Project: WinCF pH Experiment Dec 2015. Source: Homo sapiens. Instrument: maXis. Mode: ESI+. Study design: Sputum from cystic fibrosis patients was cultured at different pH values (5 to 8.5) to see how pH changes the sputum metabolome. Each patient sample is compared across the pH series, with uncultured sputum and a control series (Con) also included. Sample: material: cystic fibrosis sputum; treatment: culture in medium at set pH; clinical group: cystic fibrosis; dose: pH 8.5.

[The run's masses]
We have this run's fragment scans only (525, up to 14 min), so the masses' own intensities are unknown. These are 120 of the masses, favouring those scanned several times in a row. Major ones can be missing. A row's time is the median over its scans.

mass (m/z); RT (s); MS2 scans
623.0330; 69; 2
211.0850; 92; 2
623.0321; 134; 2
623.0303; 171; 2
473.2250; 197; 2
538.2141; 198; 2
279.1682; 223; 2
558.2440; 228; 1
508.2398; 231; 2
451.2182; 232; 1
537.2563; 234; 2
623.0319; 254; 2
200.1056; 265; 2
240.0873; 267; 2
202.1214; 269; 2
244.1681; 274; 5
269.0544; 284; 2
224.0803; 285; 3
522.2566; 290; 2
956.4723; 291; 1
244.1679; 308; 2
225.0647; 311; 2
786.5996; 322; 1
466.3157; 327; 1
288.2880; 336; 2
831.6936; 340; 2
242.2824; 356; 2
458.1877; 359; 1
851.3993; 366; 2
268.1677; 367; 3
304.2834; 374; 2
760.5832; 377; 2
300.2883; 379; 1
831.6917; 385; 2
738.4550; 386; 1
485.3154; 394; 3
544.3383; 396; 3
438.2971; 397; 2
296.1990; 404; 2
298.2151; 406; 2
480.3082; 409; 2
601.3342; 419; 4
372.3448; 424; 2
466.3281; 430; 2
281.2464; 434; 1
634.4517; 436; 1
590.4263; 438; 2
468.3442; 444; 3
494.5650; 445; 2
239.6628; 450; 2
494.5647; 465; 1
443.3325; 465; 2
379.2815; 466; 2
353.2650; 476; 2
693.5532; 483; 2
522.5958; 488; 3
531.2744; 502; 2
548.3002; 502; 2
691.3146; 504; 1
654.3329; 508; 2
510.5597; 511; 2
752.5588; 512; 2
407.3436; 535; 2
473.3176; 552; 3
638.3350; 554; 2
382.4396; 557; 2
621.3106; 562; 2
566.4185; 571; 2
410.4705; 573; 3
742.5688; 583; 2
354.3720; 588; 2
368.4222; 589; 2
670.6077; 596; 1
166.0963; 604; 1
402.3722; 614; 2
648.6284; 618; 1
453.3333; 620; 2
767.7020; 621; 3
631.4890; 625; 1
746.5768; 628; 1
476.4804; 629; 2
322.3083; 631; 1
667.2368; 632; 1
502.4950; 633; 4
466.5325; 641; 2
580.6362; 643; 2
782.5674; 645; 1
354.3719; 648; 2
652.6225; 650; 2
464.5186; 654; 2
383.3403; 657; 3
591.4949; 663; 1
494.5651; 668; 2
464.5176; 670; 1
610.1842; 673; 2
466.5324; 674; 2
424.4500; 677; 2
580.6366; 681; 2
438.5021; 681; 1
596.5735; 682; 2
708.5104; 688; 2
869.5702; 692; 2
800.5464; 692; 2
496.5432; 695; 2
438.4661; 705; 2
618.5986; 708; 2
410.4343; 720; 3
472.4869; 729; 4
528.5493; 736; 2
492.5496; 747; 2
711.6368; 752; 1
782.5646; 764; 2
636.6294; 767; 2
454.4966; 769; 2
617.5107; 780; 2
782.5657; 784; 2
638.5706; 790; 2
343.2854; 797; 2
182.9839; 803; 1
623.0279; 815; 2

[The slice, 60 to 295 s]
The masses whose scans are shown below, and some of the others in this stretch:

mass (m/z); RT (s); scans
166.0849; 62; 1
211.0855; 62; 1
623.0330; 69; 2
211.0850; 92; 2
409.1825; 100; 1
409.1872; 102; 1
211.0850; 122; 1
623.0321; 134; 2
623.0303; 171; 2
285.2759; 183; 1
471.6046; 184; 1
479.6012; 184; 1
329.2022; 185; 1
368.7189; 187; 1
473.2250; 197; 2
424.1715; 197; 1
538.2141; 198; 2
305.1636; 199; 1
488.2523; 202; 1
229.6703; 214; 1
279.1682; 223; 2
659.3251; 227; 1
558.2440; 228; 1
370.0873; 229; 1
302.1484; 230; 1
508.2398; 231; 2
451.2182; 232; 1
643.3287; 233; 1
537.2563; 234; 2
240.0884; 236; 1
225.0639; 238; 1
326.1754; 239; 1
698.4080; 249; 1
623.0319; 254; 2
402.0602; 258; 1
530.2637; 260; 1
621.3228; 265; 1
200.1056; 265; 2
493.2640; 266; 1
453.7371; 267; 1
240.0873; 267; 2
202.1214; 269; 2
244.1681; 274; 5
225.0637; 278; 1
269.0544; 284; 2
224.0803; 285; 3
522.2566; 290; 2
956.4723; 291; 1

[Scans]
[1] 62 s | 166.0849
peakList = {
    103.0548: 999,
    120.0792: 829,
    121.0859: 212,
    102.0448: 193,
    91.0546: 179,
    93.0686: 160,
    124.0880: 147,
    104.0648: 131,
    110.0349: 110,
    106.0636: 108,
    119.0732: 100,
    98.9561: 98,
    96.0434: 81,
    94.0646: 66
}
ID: Likely Phenylalanine, NC(Cc1ccccc1)C(=O)O (C9H11NO2, [M+H]+). Class: Carboxylic acids and derivatives.
Peak formulas, by exact mass: m/z 91.0546 C7H7+ benzyl/tropylium | m/z 93.0686 C7H9+ from *Cc1ccccc1 | m/z 94.0646 C6H8N+ | m/z 96.0434 C5H6NO+ | m/z 103.0548 C8H7+ | m/z 106.0636 C7H8N+ | m/z 110.0349 C6H6O2+• | m/z 119.0732 C8H9N+• | m/z 120.0792 C8H10N+ phenylalanine immonium
Ranked candidates for C9H11NO2 [M+H]+: Phenylalanine, NC(Cc1ccccc1)C(=O)O 0.88 | none of these 0.12

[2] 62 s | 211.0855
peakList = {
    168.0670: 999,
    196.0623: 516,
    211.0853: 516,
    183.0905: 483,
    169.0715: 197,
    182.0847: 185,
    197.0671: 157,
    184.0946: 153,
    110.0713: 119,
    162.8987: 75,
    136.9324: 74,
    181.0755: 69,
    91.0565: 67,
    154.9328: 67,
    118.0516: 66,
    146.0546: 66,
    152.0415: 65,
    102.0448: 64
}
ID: Ion C13H11N2O+, likely [M+H]+ of C13H10N2O; structure open. This scan alone may not settle the call.
Peak formulas, by exact mass: m/z 168.0670 C11H8N2+• | m/z 181.0755 C12H9N2+ | m/z 183.0905 C12H11N2+ | m/z 196.0623 C12H8N2O+• | m/z 211.0853 C13H11N2O+ precursor
Ranked candidates: Pyocyanin, C[n+]1c2ccccc2nc2c([O-])cccc21 as [M+H]+ 0.19 | C[n+]1c2ccccc2nc2cc(O)ccc21 as [M]+ 0.09 | none of these 0.72

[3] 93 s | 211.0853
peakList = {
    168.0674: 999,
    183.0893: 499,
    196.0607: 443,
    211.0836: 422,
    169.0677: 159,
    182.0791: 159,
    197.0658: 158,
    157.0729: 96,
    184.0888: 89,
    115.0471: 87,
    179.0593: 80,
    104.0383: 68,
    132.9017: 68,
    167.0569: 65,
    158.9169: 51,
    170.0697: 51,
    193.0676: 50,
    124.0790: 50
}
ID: Ion formula C13H11N2O+; adduct and structure open. This scan alone may not settle the call.

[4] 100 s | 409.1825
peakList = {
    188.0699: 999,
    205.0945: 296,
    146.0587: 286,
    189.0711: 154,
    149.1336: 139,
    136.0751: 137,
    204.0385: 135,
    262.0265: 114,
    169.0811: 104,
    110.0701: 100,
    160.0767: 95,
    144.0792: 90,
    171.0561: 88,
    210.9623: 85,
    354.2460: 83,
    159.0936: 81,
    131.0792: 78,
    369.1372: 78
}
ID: Ion C22H25N4O4+, likely [M+H]+ of C22H24N4O4; structure open. This scan alone may not settle the call.
Peak formulas, by exact mass: m/z 110.0701 C5H8N3+ | m/z 136.0751 C8H10NO+ | m/z 144.0792 C10H10N+ | m/z 146.0587 C9H8NO+ | m/z 188.0699 C11H10NO2+ | m/z 204.0385 C9H6N3O3+

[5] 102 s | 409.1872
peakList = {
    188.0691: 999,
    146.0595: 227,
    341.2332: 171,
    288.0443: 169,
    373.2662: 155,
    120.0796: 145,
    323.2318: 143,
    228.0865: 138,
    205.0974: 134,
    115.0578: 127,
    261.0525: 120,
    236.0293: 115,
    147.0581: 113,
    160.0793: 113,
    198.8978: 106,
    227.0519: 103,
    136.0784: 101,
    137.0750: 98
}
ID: Ion C22H25N4O4+, likely [M+H]+ of C22H24N4O4; structure open. This scan alone may not settle the call.
Peak formulas, by exact mass: m/z 120.0796 C8H10N+ | m/z 146.0595 C9H8NO+ | m/z 188.0691 C11H10NO2+ | m/z 205.0974 C11H13N2O2+ | m/z 261.0525 C17H9O3+

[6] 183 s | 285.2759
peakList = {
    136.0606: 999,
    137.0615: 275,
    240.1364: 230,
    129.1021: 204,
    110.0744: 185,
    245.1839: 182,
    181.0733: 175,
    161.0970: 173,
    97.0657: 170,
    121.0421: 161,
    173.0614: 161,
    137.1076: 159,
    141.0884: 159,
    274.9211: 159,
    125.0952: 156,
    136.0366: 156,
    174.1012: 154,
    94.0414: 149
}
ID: No confident formula. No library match.

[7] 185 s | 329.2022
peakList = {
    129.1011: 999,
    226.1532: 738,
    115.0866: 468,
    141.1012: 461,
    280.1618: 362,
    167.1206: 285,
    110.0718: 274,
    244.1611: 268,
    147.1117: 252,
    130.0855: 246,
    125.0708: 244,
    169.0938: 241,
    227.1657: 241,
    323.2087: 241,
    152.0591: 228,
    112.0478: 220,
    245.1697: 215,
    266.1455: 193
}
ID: By mass alone: 147.1117 C6H15N2O2+, 115.0866 C5H11N2O+. No confident formula. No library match.

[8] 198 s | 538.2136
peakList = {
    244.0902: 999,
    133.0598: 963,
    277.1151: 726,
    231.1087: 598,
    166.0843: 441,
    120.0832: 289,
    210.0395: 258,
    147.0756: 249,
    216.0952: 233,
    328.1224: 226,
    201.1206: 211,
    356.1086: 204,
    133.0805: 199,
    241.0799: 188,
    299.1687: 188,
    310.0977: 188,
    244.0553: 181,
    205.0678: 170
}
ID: By mass alone: 147.0756 C5H11N2O3+. Ranked ion formulas (unconfirmed): C26H33N3NaO8+, score 0.08. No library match.

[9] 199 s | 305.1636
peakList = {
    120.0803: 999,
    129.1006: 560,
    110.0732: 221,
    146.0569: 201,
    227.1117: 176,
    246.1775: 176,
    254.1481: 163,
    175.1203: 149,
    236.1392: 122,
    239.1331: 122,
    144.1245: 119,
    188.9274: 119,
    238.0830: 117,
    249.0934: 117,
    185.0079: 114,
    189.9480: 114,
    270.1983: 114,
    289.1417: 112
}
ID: By mass alone: 120.0803 C8H10N+. Possible markers: 120.0803 (phenylalanine immonium). No confident formula. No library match.

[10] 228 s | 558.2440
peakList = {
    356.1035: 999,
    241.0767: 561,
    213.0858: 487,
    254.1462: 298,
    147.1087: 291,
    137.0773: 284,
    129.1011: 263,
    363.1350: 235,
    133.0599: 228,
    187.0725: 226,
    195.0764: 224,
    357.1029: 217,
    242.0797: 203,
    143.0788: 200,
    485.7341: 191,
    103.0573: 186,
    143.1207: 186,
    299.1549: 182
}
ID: No confident formula. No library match.

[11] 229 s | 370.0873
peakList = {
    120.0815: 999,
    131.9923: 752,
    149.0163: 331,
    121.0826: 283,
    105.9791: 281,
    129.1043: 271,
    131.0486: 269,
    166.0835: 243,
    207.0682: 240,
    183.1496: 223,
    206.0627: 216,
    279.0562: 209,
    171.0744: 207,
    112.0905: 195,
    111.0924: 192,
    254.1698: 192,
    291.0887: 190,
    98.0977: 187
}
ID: By mass alone: 111.0924 C6H11N2+. No confident formula. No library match.

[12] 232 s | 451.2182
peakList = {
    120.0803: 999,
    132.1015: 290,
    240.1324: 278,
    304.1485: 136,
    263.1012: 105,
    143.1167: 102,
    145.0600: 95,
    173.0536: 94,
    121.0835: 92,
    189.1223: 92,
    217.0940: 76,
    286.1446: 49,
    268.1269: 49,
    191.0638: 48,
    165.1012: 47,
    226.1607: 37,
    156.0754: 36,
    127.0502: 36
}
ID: Ion C21H31N4O7+, likely [M+H]+ of C21H30N4O7; structure open. Class: Polypeptides.
Peak formulas, by exact mass: m/z 120.0803 C8H10N+ | m/z 132.1015 C6H14NO2+ | m/z 143.1167 C7H15N2O+ | m/z 145.0600 C5H9N2O3+ | m/z 165.1012 C9H13N2O+ | m/z 189.1223 C8H17N2O3+ | m/z 240.1324 C11H18N3O3+ | m/z 263.1012 C13H15N2O4+ | m/z 268.1269 C12H18N3O4+ | m/z 304.1485 C12H22N3O6+

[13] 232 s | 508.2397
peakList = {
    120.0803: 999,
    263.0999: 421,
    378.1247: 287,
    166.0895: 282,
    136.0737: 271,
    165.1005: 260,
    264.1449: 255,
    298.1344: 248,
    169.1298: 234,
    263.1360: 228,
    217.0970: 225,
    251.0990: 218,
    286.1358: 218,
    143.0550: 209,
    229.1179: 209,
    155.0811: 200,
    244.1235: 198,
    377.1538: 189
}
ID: By mass alone: 120.0803 C8H10N+. Possible markers: 120.0803 (phenylalanine immonium). No confident formula. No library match.

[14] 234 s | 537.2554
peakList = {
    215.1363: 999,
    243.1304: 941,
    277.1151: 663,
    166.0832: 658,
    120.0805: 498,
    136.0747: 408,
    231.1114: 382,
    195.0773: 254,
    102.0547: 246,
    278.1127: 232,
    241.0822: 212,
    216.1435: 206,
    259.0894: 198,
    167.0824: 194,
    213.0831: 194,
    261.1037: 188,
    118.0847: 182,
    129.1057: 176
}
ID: By mass alone: 120.0805 C8H10N+, 118.0847 C5H12NO2+, 102.0547 C4H8NO2+. Possible markers: 120.0805 (phenylalanine immonium). No confident formula. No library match.

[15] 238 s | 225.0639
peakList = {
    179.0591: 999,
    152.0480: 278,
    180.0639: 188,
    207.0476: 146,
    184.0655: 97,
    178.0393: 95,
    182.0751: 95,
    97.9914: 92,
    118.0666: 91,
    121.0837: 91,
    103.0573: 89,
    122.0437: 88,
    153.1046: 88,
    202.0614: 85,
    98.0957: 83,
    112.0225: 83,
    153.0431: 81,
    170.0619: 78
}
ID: Tentatively phenazine-1-carboxylic acid, O=C(O)c1cccc2nc3ccccc3nc12 (C13H8N2O2, [M+H]+).
Peak formulas, by exact mass: m/z 152.0480 C11H6N+ | m/z 179.0591 C12H7N2+
Ranked candidates for C13H8N2O2 [M+H]+: phenazine-1-carboxylic acid, O=C(O)c1cccc2nc3ccccc3nc12 0.58 | none of these 0.42

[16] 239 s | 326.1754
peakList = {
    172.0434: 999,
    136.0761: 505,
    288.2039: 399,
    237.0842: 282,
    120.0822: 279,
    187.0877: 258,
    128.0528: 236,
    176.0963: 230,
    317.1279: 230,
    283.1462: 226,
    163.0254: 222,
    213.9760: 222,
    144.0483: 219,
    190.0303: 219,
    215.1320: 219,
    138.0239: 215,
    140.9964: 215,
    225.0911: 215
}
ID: By mass alone: 136.0761 C8H10NO+. Possible markers: 136.0761 (tyrosine immonium). No confident formula. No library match.

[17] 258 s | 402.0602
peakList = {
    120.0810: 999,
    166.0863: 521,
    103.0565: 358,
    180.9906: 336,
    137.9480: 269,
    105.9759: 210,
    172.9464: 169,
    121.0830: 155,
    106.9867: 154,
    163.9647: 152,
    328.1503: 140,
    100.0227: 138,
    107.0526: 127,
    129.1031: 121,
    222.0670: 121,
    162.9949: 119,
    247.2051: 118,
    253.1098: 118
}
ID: By mass alone: 120.0810 C8H10N+. Possible markers: 120.0810 (phenylalanine immonium). No confident formula. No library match.

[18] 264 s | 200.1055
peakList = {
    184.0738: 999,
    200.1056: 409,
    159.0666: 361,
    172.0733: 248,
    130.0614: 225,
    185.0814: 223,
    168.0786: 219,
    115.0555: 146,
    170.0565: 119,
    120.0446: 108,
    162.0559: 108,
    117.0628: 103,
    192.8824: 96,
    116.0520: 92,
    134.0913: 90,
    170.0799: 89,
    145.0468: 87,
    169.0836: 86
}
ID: Ranked ion formulas (unconfirmed): C13H14NO+, score 0.42. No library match.

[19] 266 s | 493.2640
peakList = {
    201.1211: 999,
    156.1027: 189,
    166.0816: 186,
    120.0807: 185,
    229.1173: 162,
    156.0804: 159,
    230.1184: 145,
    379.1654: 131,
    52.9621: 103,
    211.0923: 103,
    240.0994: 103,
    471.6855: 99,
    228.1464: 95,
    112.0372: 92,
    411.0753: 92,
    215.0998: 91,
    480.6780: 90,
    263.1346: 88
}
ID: By mass alone: 156.0804 C11H10N+, 120.0807 C8H10N+. Possible markers: 120.0807 (phenylalanine immonium). No confident formula. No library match.

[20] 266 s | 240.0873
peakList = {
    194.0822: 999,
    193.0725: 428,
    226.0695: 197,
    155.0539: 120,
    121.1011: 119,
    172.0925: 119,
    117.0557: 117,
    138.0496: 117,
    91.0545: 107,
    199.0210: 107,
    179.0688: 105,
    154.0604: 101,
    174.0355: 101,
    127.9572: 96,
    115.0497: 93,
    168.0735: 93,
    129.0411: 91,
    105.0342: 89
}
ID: Mass differences fit CH2O2 to 194.0822. By mass alone: 91.0545 C7H7+. No confident formula. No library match.

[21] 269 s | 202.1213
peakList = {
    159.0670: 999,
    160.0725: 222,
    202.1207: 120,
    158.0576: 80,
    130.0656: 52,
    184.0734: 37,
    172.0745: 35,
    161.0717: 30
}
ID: Ion C13H16NO+, likely [M+H]+ of C13H15NO; structure open. This scan alone may not settle the call.
Peak formulas, by exact mass: m/z 130.0656 C9H8N+ | m/z 159.0670 C10H9NO+• | m/z 202.1207 C13H16NO+ precursor
Ranked candidates for C13H15NO [M+H]+: 2-butyl-1H-quinolin-4-one, CCCCc1cc(=O)c2ccccc2[nH]1 0.34 | none of these 0.66

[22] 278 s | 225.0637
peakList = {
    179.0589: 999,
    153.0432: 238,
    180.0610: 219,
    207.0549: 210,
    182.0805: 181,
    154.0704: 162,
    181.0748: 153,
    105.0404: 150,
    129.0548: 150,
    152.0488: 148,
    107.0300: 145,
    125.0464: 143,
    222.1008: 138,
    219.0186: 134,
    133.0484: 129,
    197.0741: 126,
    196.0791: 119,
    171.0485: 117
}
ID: Tentatively phenazine-1-carboxylic acid, O=C(O)c1cccc2nc3ccccc3nc12 or a related isomer (C13H8N2O2, [M+H]+). Much of the strong signal is not assigned to this ion.

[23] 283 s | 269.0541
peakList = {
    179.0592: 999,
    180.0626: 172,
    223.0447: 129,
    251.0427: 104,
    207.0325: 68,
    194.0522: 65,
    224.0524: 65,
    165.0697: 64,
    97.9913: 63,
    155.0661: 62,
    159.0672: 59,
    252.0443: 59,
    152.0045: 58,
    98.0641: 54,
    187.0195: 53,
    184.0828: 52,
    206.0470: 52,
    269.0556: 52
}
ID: Tentatively Phenazine-1,6-dicarboxylic acid, O=C(O)c1cccc2nc3c(C(=O)O)cccc3nc12 or a related isomer (C14H8N2O4, [M+H]+).
Peak formulas, by exact mass: m/z 165.0697 C13H9+ | m/z 179.0592 C12H7N2+ | m/z 269.0556 C14H9N2O4+ precursor
Ranked candidates for C14H8N2O4 [M+H]+: Phenazine-1,6-dicarboxylic acid, O=C(O)c1cccc2nc3c(C(=O)O)cccc3nc12 0.15 | phenazine-1,8-dicarboxylic acid, O=C(O)c1ccc2nc3cccc(C(=O)O)c3nc2c1 0.08 | phenazine-1,9-dicarboxylic acid, O=C(O)c1cccc2nc3cccc(C(=O)O)c3nc12 0.07 | none of these 0.70

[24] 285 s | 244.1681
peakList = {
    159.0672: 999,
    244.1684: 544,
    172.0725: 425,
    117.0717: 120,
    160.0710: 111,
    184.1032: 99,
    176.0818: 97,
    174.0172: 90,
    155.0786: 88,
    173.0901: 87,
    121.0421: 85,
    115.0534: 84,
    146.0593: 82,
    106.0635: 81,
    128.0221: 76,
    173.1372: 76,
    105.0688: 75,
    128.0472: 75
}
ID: Ion C16H22NO+, likely [M+H]+ of C16H21NO; structure open. Class: Quinolines and derivatives.
Peak formulas, by exact mass: m/z 105.0688 C8H9+ | m/z 115.0534 C9H7+ | m/z 146.0593 C9H8NO+ | m/z 159.0672 C10H9NO+• | m/z 244.1684 C16H22NO+ precursor
Ranked candidates for C16H21NO [M+H]+: HHQ, CCCCCCCc1cc(=O)c2ccccc2[nH]1 0.32 | 2-(5-methylhexyl)-1H-quinolin-4-one, CC(C)CCCCc1cc(=O)c2ccccc2[nH]1 0.09 | none of these 0.59

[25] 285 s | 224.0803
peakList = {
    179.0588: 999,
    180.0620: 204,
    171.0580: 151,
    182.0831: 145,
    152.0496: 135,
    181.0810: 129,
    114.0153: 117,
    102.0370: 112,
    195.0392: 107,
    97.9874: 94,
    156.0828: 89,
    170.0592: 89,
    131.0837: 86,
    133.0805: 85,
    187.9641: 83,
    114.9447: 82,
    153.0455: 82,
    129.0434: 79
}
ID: Ion C13H10N3O+, likely [M+H]+ of C13H9N3O; structure open.
Peak formulas, by exact mass: m/z 129.0434 C8H5N2+ | m/z 152.0496 C11H6N+ | m/z 170.0592 C11H8NO+ | m/z 179.0588 C12H7N2+ | m/z 182.0831 C12H10N2+•
Ranked candidates for C13H9N3O [M+H]+: phenazine-1-carboxamide, NC(=O)c1cccc2nc3ccccc3nc12 0.43 | phenazine-2-carboxamide, NC(=O)c1ccc2nc3ccccc3nc2c1 0.04 | none of these 0.53

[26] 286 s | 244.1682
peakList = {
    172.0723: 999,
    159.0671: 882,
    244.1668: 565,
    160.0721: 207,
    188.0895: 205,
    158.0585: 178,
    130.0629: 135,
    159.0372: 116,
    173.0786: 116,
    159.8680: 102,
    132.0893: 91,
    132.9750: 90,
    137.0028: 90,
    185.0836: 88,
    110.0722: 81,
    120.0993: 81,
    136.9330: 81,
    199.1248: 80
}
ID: Ion C16H22NO+, likely [M+H]+ of C16H21NO; structure open. Much of the strong signal is not assigned to this ion.

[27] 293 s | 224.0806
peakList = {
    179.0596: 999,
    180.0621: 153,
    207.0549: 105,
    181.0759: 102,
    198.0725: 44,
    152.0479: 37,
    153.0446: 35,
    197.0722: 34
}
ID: Formula C13H9N3O, ion [M+H]+. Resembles phenazine-1-carboxamide (NC(=O)c1cccc2nc3ccccc3nc12) but not peak for peak; possibly an isomer.
Peak formulas, by exact mass: m/z 152.0479 C11H6N+ | m/z 179.0596 C12H7N2+ | m/z 207.0549 C13H7N2O+

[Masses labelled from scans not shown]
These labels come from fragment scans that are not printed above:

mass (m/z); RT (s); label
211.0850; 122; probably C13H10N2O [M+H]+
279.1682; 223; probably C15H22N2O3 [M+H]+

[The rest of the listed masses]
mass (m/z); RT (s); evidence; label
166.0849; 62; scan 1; likely Phenylalanine, C9H11NO2 [M+H]+
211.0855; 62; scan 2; probably C13H10N2O [M+H]+
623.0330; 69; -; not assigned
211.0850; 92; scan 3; probably C13H11N2O+
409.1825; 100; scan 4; probably C22H24N4O4 [M+H]+
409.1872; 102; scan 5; probably C22H24N4O4 [M+H]+
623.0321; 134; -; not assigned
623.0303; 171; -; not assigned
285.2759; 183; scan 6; not assigned
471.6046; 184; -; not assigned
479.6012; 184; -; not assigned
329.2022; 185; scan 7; not assigned
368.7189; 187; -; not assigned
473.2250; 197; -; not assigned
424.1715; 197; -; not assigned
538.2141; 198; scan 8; not assigned
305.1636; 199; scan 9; not assigned
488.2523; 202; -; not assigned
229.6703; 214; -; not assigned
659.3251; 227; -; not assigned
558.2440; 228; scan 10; not assigned
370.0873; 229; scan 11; not assigned
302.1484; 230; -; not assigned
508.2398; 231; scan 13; not assigned
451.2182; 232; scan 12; probably C21H30N4O7 [M+H]+
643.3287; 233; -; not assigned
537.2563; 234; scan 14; not assigned
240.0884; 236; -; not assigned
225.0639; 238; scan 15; tentatively phenazine-1-carboxylic acid, C13H8N2O2 [M+H]+
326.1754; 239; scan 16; not assigned
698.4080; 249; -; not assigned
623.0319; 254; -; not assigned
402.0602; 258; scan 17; not assigned
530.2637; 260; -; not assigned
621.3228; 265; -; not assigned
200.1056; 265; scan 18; not assigned
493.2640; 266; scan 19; not assigned
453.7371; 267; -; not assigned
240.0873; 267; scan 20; not assigned
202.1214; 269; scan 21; probably C13H15NO [M+H]+
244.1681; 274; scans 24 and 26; probably C16H21NO [M+H]+
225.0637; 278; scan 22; tentatively phenazine-1-carboxylic acid or an isomer, C13H8N2O2 [M+H]+ (the spectrum may be mixed)
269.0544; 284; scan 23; tentatively Phenazine-1,6-dicarboxylic acid or an isomer, C14H8N2O4 [M+H]+
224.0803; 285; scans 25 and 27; tentatively phenazine-1-carboxamide or an isomer, C13H9N3O [M+H]+
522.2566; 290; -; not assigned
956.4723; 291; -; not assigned